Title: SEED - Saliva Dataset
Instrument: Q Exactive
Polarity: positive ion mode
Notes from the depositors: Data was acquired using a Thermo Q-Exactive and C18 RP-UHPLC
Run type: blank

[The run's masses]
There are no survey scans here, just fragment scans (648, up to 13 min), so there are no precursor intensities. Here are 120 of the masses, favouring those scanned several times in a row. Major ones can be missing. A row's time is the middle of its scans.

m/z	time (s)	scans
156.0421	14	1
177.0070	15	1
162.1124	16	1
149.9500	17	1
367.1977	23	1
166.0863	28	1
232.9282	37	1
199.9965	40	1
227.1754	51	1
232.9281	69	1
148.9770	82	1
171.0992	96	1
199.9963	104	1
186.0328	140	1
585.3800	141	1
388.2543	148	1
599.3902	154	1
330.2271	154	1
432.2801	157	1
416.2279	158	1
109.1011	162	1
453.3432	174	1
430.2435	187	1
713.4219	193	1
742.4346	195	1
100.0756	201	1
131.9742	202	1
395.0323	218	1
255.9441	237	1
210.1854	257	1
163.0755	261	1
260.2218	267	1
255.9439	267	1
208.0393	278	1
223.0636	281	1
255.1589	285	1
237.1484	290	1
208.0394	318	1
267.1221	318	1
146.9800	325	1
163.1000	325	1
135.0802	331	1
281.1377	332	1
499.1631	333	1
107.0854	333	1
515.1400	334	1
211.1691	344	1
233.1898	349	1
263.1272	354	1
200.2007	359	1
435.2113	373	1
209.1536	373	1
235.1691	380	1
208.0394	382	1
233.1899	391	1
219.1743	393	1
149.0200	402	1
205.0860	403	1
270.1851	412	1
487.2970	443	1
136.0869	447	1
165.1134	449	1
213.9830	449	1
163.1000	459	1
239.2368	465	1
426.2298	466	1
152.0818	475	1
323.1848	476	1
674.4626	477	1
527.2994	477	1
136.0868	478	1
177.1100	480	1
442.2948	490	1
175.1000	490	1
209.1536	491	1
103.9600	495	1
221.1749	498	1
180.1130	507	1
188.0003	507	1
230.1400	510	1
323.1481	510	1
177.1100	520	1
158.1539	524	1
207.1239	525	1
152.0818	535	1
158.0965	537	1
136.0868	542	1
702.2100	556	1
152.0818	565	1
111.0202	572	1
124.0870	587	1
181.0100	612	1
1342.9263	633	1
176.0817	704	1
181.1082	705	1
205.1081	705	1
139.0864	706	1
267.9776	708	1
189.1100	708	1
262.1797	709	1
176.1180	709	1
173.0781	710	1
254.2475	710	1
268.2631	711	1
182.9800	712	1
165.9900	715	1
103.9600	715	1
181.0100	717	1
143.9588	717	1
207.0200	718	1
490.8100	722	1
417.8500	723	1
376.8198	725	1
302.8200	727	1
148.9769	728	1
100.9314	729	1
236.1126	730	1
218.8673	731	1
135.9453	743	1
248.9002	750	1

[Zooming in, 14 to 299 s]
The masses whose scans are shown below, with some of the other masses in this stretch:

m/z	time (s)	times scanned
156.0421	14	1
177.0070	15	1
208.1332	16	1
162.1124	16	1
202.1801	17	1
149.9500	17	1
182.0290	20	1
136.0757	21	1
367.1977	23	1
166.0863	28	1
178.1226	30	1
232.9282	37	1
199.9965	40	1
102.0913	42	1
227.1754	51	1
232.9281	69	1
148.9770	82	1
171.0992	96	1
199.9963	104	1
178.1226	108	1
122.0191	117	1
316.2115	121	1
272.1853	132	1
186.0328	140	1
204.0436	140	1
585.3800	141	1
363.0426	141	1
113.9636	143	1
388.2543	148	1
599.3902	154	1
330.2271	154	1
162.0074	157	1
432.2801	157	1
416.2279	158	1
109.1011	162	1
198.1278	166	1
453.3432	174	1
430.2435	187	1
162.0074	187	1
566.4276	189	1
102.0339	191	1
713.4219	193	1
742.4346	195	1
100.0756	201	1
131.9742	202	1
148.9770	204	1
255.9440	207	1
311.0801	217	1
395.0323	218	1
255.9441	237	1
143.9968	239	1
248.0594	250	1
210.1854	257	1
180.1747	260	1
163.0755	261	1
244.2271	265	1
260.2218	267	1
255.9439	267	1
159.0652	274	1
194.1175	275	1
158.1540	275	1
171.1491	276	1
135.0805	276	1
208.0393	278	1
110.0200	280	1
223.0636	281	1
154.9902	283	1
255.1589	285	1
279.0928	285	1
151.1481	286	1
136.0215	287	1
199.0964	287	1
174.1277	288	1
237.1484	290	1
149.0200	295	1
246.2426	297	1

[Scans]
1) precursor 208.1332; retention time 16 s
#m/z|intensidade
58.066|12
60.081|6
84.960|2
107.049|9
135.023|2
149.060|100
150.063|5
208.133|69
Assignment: Ion formula C12H18NO2+; adduct and structure open. Estimated probability 1.00.
Peaks:
208.133 C12H18NO2+ precursor
149.060 C9H9O2+ (C3H9N lost)
107.049 C7H7O+
60.081 C3H10N+
58.066 C3H8N+

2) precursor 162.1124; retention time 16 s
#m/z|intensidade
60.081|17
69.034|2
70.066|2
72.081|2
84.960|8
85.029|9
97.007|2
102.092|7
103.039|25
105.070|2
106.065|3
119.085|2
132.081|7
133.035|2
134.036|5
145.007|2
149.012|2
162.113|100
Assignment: Ion formula C7H16NO3+; adduct and structure open. Estimated probability 1.00.
Peaks:
162.113 C7H16NO3+ precursor
103.039 C4H7O3+ (C3H9N lost)
102.092 C5H12NO+ (C2H4O2 lost)
85.029 C4H5O2+
72.081 C4H10N+ (C3H6O3 lost)
70.066 C4H8N+ (C3H8O3 lost)
69.034 C4H5O+
60.081 C3H10N+

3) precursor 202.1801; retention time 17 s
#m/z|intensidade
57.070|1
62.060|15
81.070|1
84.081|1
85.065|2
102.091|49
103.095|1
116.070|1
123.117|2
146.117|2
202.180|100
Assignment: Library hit: 4-Hydroxy-1-(2-hydroxyethyl)-2,2,6,6-tetramethylpiperidine; C11H23NO2; [M+H]+; CC1(C)CC(O)CC(C)(C)N1CCO.
Peaks:
202.180 C11H24NO2+ precursor
146.117 C7H16NO2+ (C4H8 lost)
123.117 C9H15+
102.091 C5H12NO+
85.065 C5H9O+
84.081 C5H10N+ tetrahydropyridinium (piperidine type)
81.070 C6H9+
62.060 C2H8NO+

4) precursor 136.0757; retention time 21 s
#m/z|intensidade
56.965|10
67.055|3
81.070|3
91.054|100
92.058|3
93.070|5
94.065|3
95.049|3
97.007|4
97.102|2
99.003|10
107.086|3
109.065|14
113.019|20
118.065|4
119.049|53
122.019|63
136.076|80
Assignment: Ion formula C8H10NO+; adduct and structure open. Estimated probability 1.00.
Peaks:
136.076 C8H10NO+ precursor
119.049 C8H7O+ (NH3 lost)
109.065 C7H9O+ (HCN lost)
93.070 C7H9+ (HNCO lost)
91.054 C7H7+ (CH3NO lost)

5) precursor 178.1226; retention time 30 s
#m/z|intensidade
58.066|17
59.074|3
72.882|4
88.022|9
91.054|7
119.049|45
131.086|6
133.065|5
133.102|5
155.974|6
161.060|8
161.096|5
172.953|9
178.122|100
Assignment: Ion formula C11H16NO+; adduct and structure open. Estimated probability 1.00.
Peaks:
178.122 C11H16NO+ precursor
161.096 C11H13O+ (NH3 lost)
133.102 C10H13+ (CH3NO lost)
133.065 C9H9O+ (C2H7N lost)
131.086 C10H11+ (CH5NO lost)
119.049 C8H7O+ (C3H9N lost)
91.054 C7H7+ (C4H9NO lost)
58.066 C3H8N+
Ranked candidates for C11H16NO [M]+:
trimethyl(phenacyl)azanium, C[N+](C)(C)CC(=O)c1ccccc1 (0.25)
(2-formylphenyl)methyl-trimethylazanium, C[N+](C)(C)Cc1ccccc1C=O (0.11)
trimethyl-(4-methylbenzoyl)azanium, Cc1ccc(C(=O)[N+](C)(C)C)cc1 (0.05)
something else (0.59)

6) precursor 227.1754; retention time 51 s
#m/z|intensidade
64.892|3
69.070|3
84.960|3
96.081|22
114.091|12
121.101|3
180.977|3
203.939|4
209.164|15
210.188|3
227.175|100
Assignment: Ion formula C12H23N2O2+; adduct and structure open. Estimated probability 0.99.
Peaks:
227.175 C12H23N2O2+ precursor
209.164 C12H21N2O+ (H2O lost)
121.101 C9H13+
114.091 C6H12NO+
96.081 C6H10N+
69.070 C5H9+

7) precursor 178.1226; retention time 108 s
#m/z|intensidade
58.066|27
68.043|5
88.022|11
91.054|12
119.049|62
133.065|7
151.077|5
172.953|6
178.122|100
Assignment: Ion formula C11H16NO+; adduct and structure open. Estimated probability 1.00.
Peaks:
178.122 C11H16NO+ precursor
133.065 C9H9O+ (C2H7N lost)
119.049 C8H7O+ (C3H9N lost)
91.054 C7H7+ (C4H9NO lost)
58.066 C3H8N+
Ranked candidates for C11H16NO [M]+:
(3-formylphenyl)methyl-trimethylazanium, C[N+](C)(C)Cc1cccc(C=O)c1 (0.29)
(2-formylphenyl)methyl-trimethylazanium, C[N+](C)(C)Cc1ccccc1C=O (0.27)
trimethyl(phenacyl)azanium, C[N+](C)(C)CC(=O)c1ccccc1 (0.16)
(4-formylphenyl)methyl-trimethylazanium, C[N+](C)(C)Cc1ccc(C=O)cc1 (0.04)
something else (0.24)

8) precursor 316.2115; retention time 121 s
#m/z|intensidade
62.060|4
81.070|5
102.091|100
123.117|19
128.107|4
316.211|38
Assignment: Ion C16H30NO5+, likely [M+H]+ of C16H29NO5; structure open. Estimated probability 0.90.
Peaks:
316.211 C16H30NO5+ precursor
123.117 C9H15+
102.091 C5H12NO+
81.070 C6H9+
Ranked candidates for C16H29NO5 [M+H]+:
COC(=O)CCC(=O)OCCN1C(C)(C)CC(O)CC1(C)C (0.11)
CC1(C)CC(OC(=O)CCCC(=O)O)CC(C)(C)N1CCO (in silico) (0.03)
COC(=O)CCC(=O)OC1CC(C)(C)N(CCO)C(C)(C)C1 (in silico) (0.03)
something else (0.83)

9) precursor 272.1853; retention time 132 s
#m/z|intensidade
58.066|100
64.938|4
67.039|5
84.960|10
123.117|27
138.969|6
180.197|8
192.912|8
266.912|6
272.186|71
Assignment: Ion C14H26NO4+, likely [M+H]+ of C14H25NO4; structure open. Estimated probability 0.95.
Peaks:
272.186 C14H26NO4+ precursor
123.117 C9H15+
58.066 C3H8N+

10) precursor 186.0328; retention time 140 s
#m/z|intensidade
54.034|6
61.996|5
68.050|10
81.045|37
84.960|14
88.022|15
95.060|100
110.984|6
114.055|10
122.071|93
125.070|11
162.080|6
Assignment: Ion formula C6H8N3O2S+; adduct and structure open. Estimated probability 1.00.
Peaks:
122.071 C6H8N3+ (O2S lost)
114.055 C5H8NO2+ (CN2S lost)
95.060 C5H7N2+ (CHNO2S lost)
88.022 C3H6NS+ (C3H2N2O2 lost)
81.045 C4H5N2+
68.050 C4H6N+
54.034 C3H4N+

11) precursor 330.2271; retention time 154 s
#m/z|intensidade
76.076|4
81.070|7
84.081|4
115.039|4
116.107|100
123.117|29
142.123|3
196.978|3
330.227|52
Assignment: Ion C17H32NO5+, likely [M+H]+ of C17H31NO5; structure open. Estimated probability 0.97. Likely class: Fatty Acyls.
Peaks:
330.227 C17H32NO5+ precursor
123.117 C9H15+
116.107 C6H14NO+
81.070 C6H9+
Ranked candidates for C17H31NO5 [M+H]+:
COCCN1C(C)(C)CC(OC(=O)CCCC(=O)O)CC1(C)C (in silico) (0.09)
COCCN1C(C)(C)CC(OC(=O)CCC(=O)OC)CC1(C)C (in silico) (0.06)
something else (0.85)

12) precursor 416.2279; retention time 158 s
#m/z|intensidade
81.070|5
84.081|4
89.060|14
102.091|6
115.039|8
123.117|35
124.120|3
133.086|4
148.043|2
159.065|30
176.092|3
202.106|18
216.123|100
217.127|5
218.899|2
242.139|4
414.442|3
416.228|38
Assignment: Ion C20H34NO8+, likely [M+H]+ of C20H33NO8; structure open. Estimated probability 0.95.
Peaks:
416.228 C20H34NO8+ precursor
242.139 C12H20NO4+
216.123 C10H18NO4+
159.065 C7H11O4+
133.086 C6H13O3+
123.117 C9H15+
115.039 C5H7O3+
102.091 C5H12NO+
89.060 C4H9O2+
81.070 C6H9+

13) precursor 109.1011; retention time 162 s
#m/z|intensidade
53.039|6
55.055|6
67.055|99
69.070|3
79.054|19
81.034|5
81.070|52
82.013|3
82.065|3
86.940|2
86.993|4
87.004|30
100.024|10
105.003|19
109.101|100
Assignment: Ion formula C8H13+; adduct and structure open. May be an in-source fragment. Estimated probability 1.00.
Peaks:
109.101 C8H13+ precursor
81.070 C6H9+ (C2H4 lost)
79.054 C6H7+ (C2H6 lost)
67.055 C5H7+ (C3H6 lost)
55.055 C4H7+ (C4H6 lost)
53.039 C4H5+ (C4H8 lost)

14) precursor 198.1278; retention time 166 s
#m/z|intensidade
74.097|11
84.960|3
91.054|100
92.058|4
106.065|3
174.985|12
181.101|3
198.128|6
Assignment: Ion formula C14H16N+; adduct and structure open. Estimated probability 1.00. Likely class: Benzene and substituted derivatives.
Peaks:
198.128 C14H16N+ precursor
91.054 C7H7+

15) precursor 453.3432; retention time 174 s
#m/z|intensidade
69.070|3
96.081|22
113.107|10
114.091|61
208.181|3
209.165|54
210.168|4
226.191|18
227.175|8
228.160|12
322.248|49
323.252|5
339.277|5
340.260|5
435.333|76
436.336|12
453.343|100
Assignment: Ion formula C24H45N4O4+; adduct and structure open. Estimated probability 0.99. Likely class: Lactams.
Peaks:
453.343 C24H45N4O4+ precursor
435.333 C24H43N4O3+ (H2O lost)
340.260 C18H34N3O3+
322.248 C18H32N3O2+
228.160 C12H22NO3+
227.175 C12H23N2O2+
226.191 C12H24N3O+
209.165 C12H21N2O+
114.091 C6H12NO+
113.107 C6H13N2+
96.081 C6H10N+

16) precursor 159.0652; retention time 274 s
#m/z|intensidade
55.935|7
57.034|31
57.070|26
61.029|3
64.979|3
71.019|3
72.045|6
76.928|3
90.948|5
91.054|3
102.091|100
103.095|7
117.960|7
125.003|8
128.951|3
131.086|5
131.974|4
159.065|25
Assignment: Ion formula C7H11O4+; adduct and structure open. This scan alone may not settle the call.

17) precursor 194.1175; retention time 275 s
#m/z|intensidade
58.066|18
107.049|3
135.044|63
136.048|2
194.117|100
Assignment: [M]+ of C11H16NO2; best candidate, uncertain: (4-carboxyphenyl)methyl-trimethylazanium, C[N+](C)(C)Cc1ccc(C(=O)O)cc1. Estimated probability 0.58.
Peaks:
194.117 C11H16NO2+ precursor
135.044 C8H7O2+ (C3H9N lost)
107.049 C7H7O+ (C4H9NO lost)
58.066 C3H8N+
Ranked candidates for C11H16NO2 [M]+:
(4-carboxyphenyl)methyl-trimethylazanium, C[N+](C)(C)Cc1ccc(C(=O)O)cc1 (0.58)
(3-carboxyphenyl)methyl-trimethylazanium, C[N+](C)(C)Cc1cccc(C(=O)O)c1 (0.06)
something else (0.36)

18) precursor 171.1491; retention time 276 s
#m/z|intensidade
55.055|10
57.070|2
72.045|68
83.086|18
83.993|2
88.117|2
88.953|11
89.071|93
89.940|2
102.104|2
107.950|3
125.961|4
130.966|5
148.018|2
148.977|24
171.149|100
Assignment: Ion C9H19N2O+, likely [M+H]+ of C9H18N2O; structure open. Estimated probability 0.89.
Peaks:
171.149 C9H19N2O+ precursor
89.071 C3H9N2O+ (C6H10 lost)
83.086 C6H11+ (C3H8N2O lost)
72.045 C3H6NO+ (C6H13N lost)
55.055 C4H7+
Ranked candidates for C9H18N2O [M+H]+:
3-Cyclohexyl-1,1-dimethylurea, CN(C)C(=O)NC1CCCCC1 (0.14)
something else (0.86)

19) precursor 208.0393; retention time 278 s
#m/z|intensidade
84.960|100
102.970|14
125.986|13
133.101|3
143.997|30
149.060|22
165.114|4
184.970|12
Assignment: Likely inorganic or metal-containing ion. Estimated probability 0.80.

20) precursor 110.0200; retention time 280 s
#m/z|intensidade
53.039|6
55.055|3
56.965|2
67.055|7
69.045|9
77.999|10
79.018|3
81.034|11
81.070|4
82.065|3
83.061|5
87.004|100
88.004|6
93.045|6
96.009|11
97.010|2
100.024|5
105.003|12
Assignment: Likely inorganic or metal-containing ion. Estimated probability 0.91.

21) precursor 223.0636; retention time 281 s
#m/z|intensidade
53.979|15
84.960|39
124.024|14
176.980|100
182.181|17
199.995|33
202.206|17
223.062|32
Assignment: Likely inorganic or metal-containing ion. This scan alone may not settle the call. Estimated probability 0.78.

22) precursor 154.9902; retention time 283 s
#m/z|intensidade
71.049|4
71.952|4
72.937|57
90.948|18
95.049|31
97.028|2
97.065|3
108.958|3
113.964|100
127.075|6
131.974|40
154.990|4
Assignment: Likely inorganic or metal-containing ion. Estimated probability 0.80.

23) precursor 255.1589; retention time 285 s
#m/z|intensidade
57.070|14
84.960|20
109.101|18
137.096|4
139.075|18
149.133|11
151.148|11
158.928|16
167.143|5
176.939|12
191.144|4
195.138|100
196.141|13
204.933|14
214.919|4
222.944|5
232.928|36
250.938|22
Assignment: Ion C14H23O4+, likely [M+H]+ of C14H22O4; structure open. Estimated probability 0.90.
Peaks:
195.138 C12H19O2+ (C2H4O2 lost)
191.144 C13H19O+ (CH2O2 + H2O lost)
167.143 C11H19O+ (C3H4O3 lost)
151.148 C11H19+
149.133 C11H17+
139.075 C8H11O2+
137.096 C9H13O+
109.101 C8H13+
57.070 C4H9+

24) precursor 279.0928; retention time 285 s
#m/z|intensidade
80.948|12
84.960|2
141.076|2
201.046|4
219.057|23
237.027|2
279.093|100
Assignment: Tentative composition C18H16OP+.

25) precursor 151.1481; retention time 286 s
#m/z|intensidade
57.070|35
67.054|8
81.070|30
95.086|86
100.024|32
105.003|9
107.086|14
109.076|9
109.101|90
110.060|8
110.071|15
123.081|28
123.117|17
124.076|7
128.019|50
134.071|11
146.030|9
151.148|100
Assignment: Ion formula C11H19+; adduct and structure open. This scan alone may not settle the call. Estimated probability 0.98.
Peaks:
151.148 C11H19+ precursor
123.117 C9H15+ (C2H4 lost)
109.101 C8H13+ (C3H6 lost)
107.086 C8H11+ (C3H8 lost)
95.086 C7H11+ (C4H8 lost)
81.070 C6H9+ (C5H10 lost)
67.054 C5H7+ (C6H12 lost)
57.070 C4H9+ (C7H10 lost)

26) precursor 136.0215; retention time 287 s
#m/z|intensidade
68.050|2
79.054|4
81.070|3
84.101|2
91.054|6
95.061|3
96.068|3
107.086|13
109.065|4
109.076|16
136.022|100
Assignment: Unknown.

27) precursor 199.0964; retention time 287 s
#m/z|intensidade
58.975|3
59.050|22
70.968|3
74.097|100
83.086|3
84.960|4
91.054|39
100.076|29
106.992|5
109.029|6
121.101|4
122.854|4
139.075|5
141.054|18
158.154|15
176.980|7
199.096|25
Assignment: Ion C10H15O4+, likely [M+H]+ of C10H14O4; structure open. Much of the strong signal is not assigned to this ion.

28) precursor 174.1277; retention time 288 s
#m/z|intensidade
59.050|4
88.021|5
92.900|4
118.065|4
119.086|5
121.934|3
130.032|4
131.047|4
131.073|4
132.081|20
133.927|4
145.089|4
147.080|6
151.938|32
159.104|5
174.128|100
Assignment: Tentative composition C12H16N+.

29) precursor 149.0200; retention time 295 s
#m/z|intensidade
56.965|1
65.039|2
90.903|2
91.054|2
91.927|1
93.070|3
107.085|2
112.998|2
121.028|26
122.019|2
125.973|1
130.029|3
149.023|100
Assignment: Small ions: 65.039 C5H5+.

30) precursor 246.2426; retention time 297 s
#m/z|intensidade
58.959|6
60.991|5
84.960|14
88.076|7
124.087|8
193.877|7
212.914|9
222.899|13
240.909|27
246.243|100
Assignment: Tentative composition C14H32NO2+.

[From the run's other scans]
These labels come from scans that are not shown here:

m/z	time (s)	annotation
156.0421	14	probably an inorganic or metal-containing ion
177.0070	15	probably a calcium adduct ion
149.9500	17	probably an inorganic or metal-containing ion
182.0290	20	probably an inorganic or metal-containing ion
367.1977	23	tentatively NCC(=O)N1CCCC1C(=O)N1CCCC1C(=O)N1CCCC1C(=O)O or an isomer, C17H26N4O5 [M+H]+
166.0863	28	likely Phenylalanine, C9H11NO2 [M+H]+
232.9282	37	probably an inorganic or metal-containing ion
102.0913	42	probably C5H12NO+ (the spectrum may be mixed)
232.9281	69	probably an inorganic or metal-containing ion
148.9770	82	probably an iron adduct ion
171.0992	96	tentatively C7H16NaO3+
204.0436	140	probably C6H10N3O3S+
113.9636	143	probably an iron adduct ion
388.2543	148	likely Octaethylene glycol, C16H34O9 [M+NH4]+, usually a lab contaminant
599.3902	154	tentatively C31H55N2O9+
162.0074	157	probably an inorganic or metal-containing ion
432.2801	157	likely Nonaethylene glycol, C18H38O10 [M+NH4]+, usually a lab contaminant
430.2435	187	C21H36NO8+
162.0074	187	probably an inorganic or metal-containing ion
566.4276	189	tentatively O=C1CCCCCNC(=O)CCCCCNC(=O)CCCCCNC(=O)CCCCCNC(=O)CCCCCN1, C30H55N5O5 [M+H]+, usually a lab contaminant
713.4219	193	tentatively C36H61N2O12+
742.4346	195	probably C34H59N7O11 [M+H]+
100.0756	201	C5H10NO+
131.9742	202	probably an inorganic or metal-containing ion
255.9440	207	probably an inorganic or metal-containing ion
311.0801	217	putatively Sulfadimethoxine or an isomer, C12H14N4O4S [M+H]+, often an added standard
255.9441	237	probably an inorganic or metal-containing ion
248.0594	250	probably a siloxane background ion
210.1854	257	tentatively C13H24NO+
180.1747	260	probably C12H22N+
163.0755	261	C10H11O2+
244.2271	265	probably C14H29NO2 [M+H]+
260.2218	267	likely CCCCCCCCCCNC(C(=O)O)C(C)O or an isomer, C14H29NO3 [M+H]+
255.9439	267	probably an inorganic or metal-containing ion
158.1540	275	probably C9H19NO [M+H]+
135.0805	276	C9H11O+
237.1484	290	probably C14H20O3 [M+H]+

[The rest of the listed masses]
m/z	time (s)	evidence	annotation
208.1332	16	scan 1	C12H18NO2+
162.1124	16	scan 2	C7H16NO3+
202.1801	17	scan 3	putatively 4-Hydroxy-1-(2-hydroxyethyl)-2,2,6,6-tetramethylpiperidine, C11H23NO2 [M+H]+, usually a lab contaminant
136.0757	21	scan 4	C8H10NO+
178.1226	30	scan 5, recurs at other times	C11H16NO+ (perhaps background, or a peak's tail)
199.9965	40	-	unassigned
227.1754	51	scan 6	C12H23N2O2+
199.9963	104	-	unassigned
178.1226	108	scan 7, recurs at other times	C11H16NO+ (perhaps background, or a peak's tail)
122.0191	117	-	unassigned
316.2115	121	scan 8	probably C16H29NO5 [M+H]+
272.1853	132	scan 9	probably C14H25NO4 [M+H]+
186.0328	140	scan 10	C6H8N3O2S+
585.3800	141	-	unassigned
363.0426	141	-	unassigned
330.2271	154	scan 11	probably C17H31NO5 [M+H]+
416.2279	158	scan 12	probably C20H33NO8 [M+H]+
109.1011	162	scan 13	C8H13+
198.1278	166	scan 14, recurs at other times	C14H16N+ (perhaps background, or a peak's tail)
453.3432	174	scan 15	C24H45N4O4+
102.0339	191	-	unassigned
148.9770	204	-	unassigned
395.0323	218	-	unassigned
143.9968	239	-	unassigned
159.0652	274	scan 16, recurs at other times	probably C7H11O4+ (perhaps background, or a peak's tail)
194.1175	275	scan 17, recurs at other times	tentatively (4-carboxyphenyl)methyl-trimethylazanium, C11H16NO2 [M]+, usually a lab contaminant (perhaps background, or a peak's tail)
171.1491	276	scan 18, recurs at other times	probably C9H18N2O [M+H]+ (perhaps background, or a peak's tail)
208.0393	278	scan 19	probably an inorganic or metal-containing ion
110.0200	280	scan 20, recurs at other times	probably an inorganic or metal-containing ion (perhaps background, or a peak's tail)
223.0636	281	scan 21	probably an inorganic or metal-containing ion
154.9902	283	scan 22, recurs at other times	probably an inorganic or metal-containing ion (perhaps background, or a peak's tail)
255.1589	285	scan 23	probably C14H22O4 [M+H]+
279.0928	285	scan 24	tentatively C18H16OP+
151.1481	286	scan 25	probably C11H19+
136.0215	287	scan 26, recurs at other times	unassigned (perhaps background, or a peak's tail)
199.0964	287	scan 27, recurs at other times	probably C10H14O4 [M+H]+ (the spectrum may be mixed) (perhaps background, or a peak's tail)
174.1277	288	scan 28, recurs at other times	tentatively C12H16N+ (perhaps background, or a peak's tail)
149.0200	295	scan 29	unassigned
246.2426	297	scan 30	tentatively C14H32NO2+